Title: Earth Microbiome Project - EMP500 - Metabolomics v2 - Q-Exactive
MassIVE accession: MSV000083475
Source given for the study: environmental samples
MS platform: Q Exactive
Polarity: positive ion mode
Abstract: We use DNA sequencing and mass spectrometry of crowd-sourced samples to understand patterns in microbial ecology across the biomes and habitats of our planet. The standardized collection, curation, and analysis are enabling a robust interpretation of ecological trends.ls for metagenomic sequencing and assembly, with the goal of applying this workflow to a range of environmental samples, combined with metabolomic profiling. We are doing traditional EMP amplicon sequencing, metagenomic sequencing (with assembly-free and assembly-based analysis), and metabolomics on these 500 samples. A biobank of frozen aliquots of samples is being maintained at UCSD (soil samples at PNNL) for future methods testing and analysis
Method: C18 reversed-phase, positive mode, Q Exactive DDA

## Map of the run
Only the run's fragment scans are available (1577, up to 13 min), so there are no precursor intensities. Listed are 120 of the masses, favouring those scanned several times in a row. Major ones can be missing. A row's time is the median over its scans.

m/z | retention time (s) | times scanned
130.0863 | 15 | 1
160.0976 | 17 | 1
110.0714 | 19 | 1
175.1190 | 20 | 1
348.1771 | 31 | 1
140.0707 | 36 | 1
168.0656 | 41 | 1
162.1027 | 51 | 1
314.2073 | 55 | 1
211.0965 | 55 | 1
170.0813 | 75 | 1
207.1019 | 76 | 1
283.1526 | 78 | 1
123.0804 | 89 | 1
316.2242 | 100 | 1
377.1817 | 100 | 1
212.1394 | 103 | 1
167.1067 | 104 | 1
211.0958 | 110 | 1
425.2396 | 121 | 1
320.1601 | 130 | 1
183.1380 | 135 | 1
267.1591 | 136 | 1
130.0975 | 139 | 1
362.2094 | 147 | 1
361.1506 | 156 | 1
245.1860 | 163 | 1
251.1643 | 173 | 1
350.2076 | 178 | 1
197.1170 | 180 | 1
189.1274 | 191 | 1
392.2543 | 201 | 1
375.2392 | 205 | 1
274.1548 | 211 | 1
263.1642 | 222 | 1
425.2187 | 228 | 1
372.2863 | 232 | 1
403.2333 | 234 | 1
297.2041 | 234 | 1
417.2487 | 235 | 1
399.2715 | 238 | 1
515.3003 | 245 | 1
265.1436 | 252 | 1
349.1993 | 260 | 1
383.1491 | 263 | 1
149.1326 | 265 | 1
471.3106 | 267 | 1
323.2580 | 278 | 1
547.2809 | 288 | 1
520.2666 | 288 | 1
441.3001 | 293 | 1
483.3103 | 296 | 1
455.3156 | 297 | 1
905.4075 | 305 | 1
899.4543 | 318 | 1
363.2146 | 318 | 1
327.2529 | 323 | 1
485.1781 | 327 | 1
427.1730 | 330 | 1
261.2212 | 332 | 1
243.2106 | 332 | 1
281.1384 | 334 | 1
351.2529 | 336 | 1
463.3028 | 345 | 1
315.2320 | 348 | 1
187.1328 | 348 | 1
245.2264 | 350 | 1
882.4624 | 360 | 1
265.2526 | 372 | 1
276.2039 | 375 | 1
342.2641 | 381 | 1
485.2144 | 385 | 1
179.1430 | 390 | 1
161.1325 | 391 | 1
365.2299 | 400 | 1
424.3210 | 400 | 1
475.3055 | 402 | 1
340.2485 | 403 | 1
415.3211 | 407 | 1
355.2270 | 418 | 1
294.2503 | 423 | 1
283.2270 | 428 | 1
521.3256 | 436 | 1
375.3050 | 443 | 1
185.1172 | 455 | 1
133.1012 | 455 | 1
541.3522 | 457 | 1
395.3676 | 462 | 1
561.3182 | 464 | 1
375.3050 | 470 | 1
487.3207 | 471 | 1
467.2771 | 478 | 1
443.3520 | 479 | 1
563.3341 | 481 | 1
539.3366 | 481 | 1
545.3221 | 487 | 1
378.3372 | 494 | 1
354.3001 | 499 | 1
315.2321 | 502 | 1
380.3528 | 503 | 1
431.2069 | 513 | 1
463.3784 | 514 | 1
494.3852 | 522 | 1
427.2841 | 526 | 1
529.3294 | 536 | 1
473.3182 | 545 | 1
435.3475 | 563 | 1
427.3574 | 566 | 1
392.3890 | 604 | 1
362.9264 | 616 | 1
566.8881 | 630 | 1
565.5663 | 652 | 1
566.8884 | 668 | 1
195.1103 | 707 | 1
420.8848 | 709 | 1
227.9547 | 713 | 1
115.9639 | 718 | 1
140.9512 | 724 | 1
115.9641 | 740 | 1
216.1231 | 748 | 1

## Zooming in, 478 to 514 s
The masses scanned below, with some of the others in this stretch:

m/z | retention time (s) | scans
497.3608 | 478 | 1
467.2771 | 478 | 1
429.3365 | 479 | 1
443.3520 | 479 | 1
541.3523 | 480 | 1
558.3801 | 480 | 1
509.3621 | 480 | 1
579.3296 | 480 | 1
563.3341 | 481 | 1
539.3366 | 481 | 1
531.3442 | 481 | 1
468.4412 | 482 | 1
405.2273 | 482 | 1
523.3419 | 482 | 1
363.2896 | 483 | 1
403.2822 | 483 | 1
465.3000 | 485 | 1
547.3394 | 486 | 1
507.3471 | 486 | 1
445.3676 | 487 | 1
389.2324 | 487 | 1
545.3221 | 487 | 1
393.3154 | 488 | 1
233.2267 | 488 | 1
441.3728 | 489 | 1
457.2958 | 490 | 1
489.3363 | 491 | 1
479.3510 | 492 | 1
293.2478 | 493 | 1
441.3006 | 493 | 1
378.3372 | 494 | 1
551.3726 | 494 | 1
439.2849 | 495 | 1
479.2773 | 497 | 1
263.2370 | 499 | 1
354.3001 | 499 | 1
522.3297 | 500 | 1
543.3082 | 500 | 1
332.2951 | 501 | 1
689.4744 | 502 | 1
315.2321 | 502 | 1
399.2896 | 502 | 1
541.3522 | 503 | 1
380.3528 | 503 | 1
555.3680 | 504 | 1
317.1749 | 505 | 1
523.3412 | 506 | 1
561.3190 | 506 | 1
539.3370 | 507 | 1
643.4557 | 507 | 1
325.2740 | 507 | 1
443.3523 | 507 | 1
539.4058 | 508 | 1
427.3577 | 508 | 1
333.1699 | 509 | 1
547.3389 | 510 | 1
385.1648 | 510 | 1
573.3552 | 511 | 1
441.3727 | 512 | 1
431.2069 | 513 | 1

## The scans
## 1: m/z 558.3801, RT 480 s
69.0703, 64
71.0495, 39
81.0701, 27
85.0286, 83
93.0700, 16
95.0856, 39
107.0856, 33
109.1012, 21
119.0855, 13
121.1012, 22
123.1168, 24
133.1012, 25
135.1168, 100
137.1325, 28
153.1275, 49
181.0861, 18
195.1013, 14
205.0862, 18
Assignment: Assigned ions: 85.0286 C4H5O2+, 69.0703 C5H9+. Ion formula probably C33H52NO6+.

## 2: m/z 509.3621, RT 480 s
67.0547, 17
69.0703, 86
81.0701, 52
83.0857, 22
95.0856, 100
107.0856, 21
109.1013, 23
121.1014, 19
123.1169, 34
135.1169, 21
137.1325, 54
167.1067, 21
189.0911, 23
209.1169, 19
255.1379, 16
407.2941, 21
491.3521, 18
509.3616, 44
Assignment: Assigned product ions: 137.1325 C10H17+, 95.0856 C7H11+, 81.0701 C6H9+, 69.0703 C5H9+. Ion formula probably C33H49O4+.

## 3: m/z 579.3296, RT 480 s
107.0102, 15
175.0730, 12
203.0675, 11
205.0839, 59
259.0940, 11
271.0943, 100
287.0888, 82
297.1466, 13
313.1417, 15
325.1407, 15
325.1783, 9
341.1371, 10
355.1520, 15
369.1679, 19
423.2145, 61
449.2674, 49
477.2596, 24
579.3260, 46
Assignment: C33H48NaO7+; most likely C33H48O7 as [M+Na]+. No structure assigned.

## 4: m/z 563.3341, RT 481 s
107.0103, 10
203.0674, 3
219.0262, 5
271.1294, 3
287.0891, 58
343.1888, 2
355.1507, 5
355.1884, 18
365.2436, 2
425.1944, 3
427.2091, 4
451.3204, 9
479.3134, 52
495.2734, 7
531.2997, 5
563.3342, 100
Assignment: Fragments: 479.3134 C29H44NaO4+, 355.1884 C20H28NaO4+, 287.0891 C14H16NaO5+. C33H48NaO6+; most likely C33H48O6 as [M+Na]+. No structure assigned.

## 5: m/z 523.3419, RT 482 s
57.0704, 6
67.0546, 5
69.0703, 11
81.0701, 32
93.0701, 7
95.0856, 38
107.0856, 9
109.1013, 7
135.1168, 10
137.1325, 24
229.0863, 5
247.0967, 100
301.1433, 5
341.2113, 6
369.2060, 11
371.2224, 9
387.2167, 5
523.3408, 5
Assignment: Ion formula probably C33H47O5+. This ion alone may not settle the call.

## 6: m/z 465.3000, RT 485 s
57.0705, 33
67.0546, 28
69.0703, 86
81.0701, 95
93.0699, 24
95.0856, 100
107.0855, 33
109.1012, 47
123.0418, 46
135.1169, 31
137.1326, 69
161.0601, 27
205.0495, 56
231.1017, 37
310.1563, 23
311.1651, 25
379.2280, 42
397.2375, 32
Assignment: Fragments: 205.0495 C11H9O4+, 137.1326 C10H17+, 109.1012 C8H13+, 95.0856 C7H11+, 81.0701 C6H9+, 69.0703 C5H9+. Ion formula probably C30H41O4+.

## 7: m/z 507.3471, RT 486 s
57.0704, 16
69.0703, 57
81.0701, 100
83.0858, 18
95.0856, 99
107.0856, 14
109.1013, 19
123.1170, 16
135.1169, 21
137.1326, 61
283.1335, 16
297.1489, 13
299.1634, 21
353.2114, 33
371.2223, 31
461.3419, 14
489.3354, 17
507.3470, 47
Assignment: Fragment formulas: 137.1326 C10H17+, 95.0856 C7H11+, 81.0701 C6H9+, 69.0703 C5H9+. Ion formula C33H47O4+; adduct and structure open.

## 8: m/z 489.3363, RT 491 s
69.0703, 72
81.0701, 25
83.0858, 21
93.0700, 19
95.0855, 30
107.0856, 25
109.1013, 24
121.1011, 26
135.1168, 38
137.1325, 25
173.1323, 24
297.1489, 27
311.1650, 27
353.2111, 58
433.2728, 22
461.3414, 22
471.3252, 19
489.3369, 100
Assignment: Assigned ions: 353.2111 C23H29O3+, 297.1489 C19H21O3+, 95.0855 C7H11+, 69.0703 C5H9+. Ion formula probably C33H45O3+.

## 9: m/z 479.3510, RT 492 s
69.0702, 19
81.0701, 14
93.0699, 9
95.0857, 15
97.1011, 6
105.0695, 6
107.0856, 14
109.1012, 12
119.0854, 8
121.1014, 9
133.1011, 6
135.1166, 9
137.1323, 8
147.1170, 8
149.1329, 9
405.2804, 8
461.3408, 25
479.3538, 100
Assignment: Assigned ions: 461.3408 C32H45O2+, 69.0702 C5H9+. Formula only (level 4): ion C32H47O3+; adduct uncertain.

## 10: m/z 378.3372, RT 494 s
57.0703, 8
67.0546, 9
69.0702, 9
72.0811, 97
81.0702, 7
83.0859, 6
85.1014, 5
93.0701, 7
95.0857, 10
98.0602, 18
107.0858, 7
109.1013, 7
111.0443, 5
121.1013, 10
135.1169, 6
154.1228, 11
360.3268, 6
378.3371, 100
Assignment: Fragment formulas: 154.1228 C9H16NO+, 98.0602 C5H8NO+, 95.0857 C7H11+, 72.0811 C4H10N+. C24H44NO2+; most likely C24H43NO2 as [M+H]+. No structure assigned.

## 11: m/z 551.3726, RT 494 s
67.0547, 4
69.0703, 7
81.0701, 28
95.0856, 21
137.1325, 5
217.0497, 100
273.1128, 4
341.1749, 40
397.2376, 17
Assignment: Ranked ion formulas (unconfirmed): C35H51O5+, score 0.88. Assuming C35H51O5+: assigned ions: 341.1749 C21H25O4+, 217.0497 C12H9O4+.

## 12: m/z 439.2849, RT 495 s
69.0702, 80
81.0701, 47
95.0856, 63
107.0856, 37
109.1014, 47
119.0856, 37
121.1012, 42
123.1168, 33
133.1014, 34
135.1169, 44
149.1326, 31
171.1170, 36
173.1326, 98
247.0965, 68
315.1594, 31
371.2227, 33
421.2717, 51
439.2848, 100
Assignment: Fragments: 247.0965 C14H15O4+, 173.1326 C13H17+, 69.0702 C5H9+. Ion formula C28H39O4+; adduct and structure open.

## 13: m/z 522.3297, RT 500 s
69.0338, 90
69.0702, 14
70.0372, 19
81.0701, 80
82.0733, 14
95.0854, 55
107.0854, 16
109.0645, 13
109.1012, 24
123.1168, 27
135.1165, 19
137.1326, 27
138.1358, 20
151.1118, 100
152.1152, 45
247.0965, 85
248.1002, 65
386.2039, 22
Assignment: Low-mass fragments fit 151.1118 C10H15O+, 123.1168 C9H15+, 95.0854 C7H11+, 81.0701 C6H9+, 69.0338 C4H5O+.

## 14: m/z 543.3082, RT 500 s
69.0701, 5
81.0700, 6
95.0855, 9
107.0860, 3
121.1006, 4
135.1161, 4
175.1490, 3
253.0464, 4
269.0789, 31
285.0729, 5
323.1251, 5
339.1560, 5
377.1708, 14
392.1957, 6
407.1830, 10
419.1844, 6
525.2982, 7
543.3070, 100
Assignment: Losses from the precursor: H2O to 525.2982. Low-mass fragments fit 107.0860 C8H11+, 95.0855 C7H11+, 81.0700 C6H9+, 69.0701 C5H9+.

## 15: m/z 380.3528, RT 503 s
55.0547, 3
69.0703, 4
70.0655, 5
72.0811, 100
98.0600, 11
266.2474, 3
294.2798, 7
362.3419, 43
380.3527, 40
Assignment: Fragment formulas: 362.3419 C24H44NO+, 294.2798 C19H36NO+, 98.0600 C5H8NO+, 72.0811 C4H10N+. Ion formula C24H46NO2+; adduct and structure open.

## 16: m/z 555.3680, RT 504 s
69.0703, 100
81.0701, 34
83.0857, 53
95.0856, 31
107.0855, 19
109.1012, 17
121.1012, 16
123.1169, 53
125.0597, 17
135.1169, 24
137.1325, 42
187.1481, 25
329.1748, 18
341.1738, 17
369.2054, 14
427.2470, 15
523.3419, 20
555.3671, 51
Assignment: Fragments: 137.1325 C10H17+, 123.1169 C9H15+, 95.0856 C7H11+, 83.0857 C6H11+, 81.0701 C6H9+, 69.0703 C5H9+. C34H51O6+; most likely C34H50O6 as [M+H]+. No structure assigned.

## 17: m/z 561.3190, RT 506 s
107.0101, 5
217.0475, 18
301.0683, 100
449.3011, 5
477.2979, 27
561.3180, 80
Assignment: Ranked ion formulas (unconfirmed): C33H46NaO6+, score 0.24.

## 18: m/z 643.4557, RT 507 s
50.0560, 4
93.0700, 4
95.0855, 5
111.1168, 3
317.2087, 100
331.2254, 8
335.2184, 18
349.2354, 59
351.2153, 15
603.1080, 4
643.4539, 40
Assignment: Ranked ion formulas (unconfirmed): C37H64NaO7+, score 0.09.

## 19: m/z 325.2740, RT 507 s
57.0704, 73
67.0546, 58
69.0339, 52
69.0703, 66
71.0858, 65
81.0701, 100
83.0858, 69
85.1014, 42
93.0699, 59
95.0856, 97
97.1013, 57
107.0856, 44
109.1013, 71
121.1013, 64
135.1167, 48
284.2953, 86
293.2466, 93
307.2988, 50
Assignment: Peaks explained: 293.2466 C19H33O2+, 95.0856 C7H11+, 81.0701 C6H9+, 57.0704 C4H9+. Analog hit: FA 18:1;O methyl ester | [M+H-H2O]+ | delta +30.0106 | +CH2O. (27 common, 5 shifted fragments) Ion formula C20H37O3+. The link is tentative.

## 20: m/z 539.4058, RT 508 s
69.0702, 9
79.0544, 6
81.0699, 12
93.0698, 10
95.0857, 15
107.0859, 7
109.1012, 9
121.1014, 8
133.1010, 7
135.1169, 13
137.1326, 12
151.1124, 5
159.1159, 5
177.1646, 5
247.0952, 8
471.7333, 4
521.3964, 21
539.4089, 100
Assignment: Ranked ion formulas (unconfirmed): C30H55N2O6+, score 0.85; C33H56NaO4+, score 0.14. If right, neutral C30H54N2O6, [M+H]+. Assuming C30H55N2O6+: assigned product ions: 521.3964 C30H53N2O5+, 95.0857 C7H11+.

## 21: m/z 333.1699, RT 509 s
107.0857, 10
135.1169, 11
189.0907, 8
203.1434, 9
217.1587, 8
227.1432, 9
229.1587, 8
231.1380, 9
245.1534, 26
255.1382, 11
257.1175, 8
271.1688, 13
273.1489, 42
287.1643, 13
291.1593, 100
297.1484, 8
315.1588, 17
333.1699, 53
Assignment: Assigned ions: 291.1593 C17H23O4+, 273.1489 C17H21O3+, 245.1534 C16H21O2+. Ion formula C19H25O5+; adduct and structure open.

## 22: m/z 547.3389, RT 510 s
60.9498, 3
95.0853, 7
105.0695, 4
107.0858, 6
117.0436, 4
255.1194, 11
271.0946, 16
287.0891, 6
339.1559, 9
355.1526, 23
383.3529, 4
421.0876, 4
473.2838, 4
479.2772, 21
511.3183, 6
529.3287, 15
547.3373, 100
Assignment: Ranked ion formulas (unconfirmed): C28H52O8P+, score 0.76. If right, neutral C28H51O8P, [M+H]+. Assuming C28H52O8P+: fragments: 479.2772 C23H44O8P+, 355.1526 C14H28O8P+, 271.0946 C9H20O7P+. Losses from the precursor: H2O to 529.3287, 2 H2O to 511.3183, C5H8 to 479.2772.

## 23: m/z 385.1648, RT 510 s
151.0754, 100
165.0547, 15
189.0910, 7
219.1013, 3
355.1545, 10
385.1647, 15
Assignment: Fragment formulas: 355.1545 C21H23O5+, 165.0547 C9H9O3+, 151.0754 C9H11O2+. Ion formula C22H25O6+; adduct and structure open.

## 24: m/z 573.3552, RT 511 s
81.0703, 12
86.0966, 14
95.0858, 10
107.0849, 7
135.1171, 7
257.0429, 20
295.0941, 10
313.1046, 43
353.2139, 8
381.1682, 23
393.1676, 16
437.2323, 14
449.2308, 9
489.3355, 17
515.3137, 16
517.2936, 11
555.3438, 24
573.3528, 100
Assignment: Losses from the precursor: H2O to 555.3438, C4H8 to 517.2936. Low-mass fragments fit 95.0858 C7H11+, 86.0966 C5H12N+, 81.0703 C6H9+. Often a marker: 86.0966 (leucine or isoleucine immonium); isomers are possible.

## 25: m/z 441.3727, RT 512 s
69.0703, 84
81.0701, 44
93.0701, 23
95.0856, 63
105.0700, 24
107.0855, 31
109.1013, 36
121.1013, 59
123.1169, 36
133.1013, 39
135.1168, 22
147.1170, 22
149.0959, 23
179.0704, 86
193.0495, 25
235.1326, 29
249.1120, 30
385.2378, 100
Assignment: Fragments: 109.1013 C8H13+, 95.0856 C7H11+, 81.0701 C6H9+, 69.0703 C5H9+. Ion formula C30H49O2+; adduct and structure open. Class: Prenol lipids.

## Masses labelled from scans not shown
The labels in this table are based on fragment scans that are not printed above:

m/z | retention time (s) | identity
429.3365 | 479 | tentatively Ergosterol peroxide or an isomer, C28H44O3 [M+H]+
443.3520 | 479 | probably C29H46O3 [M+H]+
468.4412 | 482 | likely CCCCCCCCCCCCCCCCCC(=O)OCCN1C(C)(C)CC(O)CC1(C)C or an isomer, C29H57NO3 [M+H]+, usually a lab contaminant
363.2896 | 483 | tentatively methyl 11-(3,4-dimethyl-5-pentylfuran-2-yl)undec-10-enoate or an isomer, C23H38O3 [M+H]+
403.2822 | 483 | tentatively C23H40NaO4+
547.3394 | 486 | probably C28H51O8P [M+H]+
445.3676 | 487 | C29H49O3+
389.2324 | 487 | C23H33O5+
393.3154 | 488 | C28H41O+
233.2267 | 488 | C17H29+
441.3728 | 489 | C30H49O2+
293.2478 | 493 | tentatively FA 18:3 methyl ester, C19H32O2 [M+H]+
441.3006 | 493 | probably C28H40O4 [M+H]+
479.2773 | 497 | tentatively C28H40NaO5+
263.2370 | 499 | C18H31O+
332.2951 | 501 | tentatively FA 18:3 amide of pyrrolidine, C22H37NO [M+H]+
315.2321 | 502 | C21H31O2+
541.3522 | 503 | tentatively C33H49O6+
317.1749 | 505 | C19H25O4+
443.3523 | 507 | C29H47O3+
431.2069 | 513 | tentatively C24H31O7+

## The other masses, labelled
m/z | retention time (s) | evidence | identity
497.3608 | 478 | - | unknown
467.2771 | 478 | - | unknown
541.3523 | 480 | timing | probably [M+H]+ of the molecule that gives 563.3341 (C33H48O6)
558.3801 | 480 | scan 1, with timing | probably [M+NH4]+ of the molecule that gives 563.3341 (C33H48O6)
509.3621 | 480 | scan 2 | tentatively C33H49O4+
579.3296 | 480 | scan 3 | probably C33H48O7 [M+Na]+
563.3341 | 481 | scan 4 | probably C33H48O6 [M+Na]+
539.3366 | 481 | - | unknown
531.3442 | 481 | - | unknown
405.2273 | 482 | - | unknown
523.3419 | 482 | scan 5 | tentatively C33H47O5+
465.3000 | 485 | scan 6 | tentatively C30H41O4+
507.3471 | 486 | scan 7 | C33H47O4+
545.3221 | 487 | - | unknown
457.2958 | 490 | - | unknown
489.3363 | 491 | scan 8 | tentatively C33H45O3+
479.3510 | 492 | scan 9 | C32H47O3+
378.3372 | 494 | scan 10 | probably C24H43NO2 [M+H]+
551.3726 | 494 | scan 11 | unknown
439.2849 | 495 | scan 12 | C28H39O4+
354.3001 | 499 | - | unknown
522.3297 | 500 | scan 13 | unknown
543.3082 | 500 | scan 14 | unknown
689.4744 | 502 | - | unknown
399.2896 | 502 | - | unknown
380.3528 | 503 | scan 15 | C24H46NO2+
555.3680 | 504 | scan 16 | probably C34H50O6 [M+H]+
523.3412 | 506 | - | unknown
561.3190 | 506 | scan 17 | unknown
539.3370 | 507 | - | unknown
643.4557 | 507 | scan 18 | unknown
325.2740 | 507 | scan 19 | C20H37O3+
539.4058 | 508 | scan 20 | unknown
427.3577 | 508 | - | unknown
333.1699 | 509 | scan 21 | C19H25O5+
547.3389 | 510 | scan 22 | unknown
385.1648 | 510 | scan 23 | C22H25O6+
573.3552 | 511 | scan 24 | unknown
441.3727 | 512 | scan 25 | C30H49O2+

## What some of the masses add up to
- At 481 s, 3 masses probably come from one molecule, C33H48O6: 563.3341 [M+Na]+, 541.3523 [M+H]+ and 558.3801 [M+NH4]+.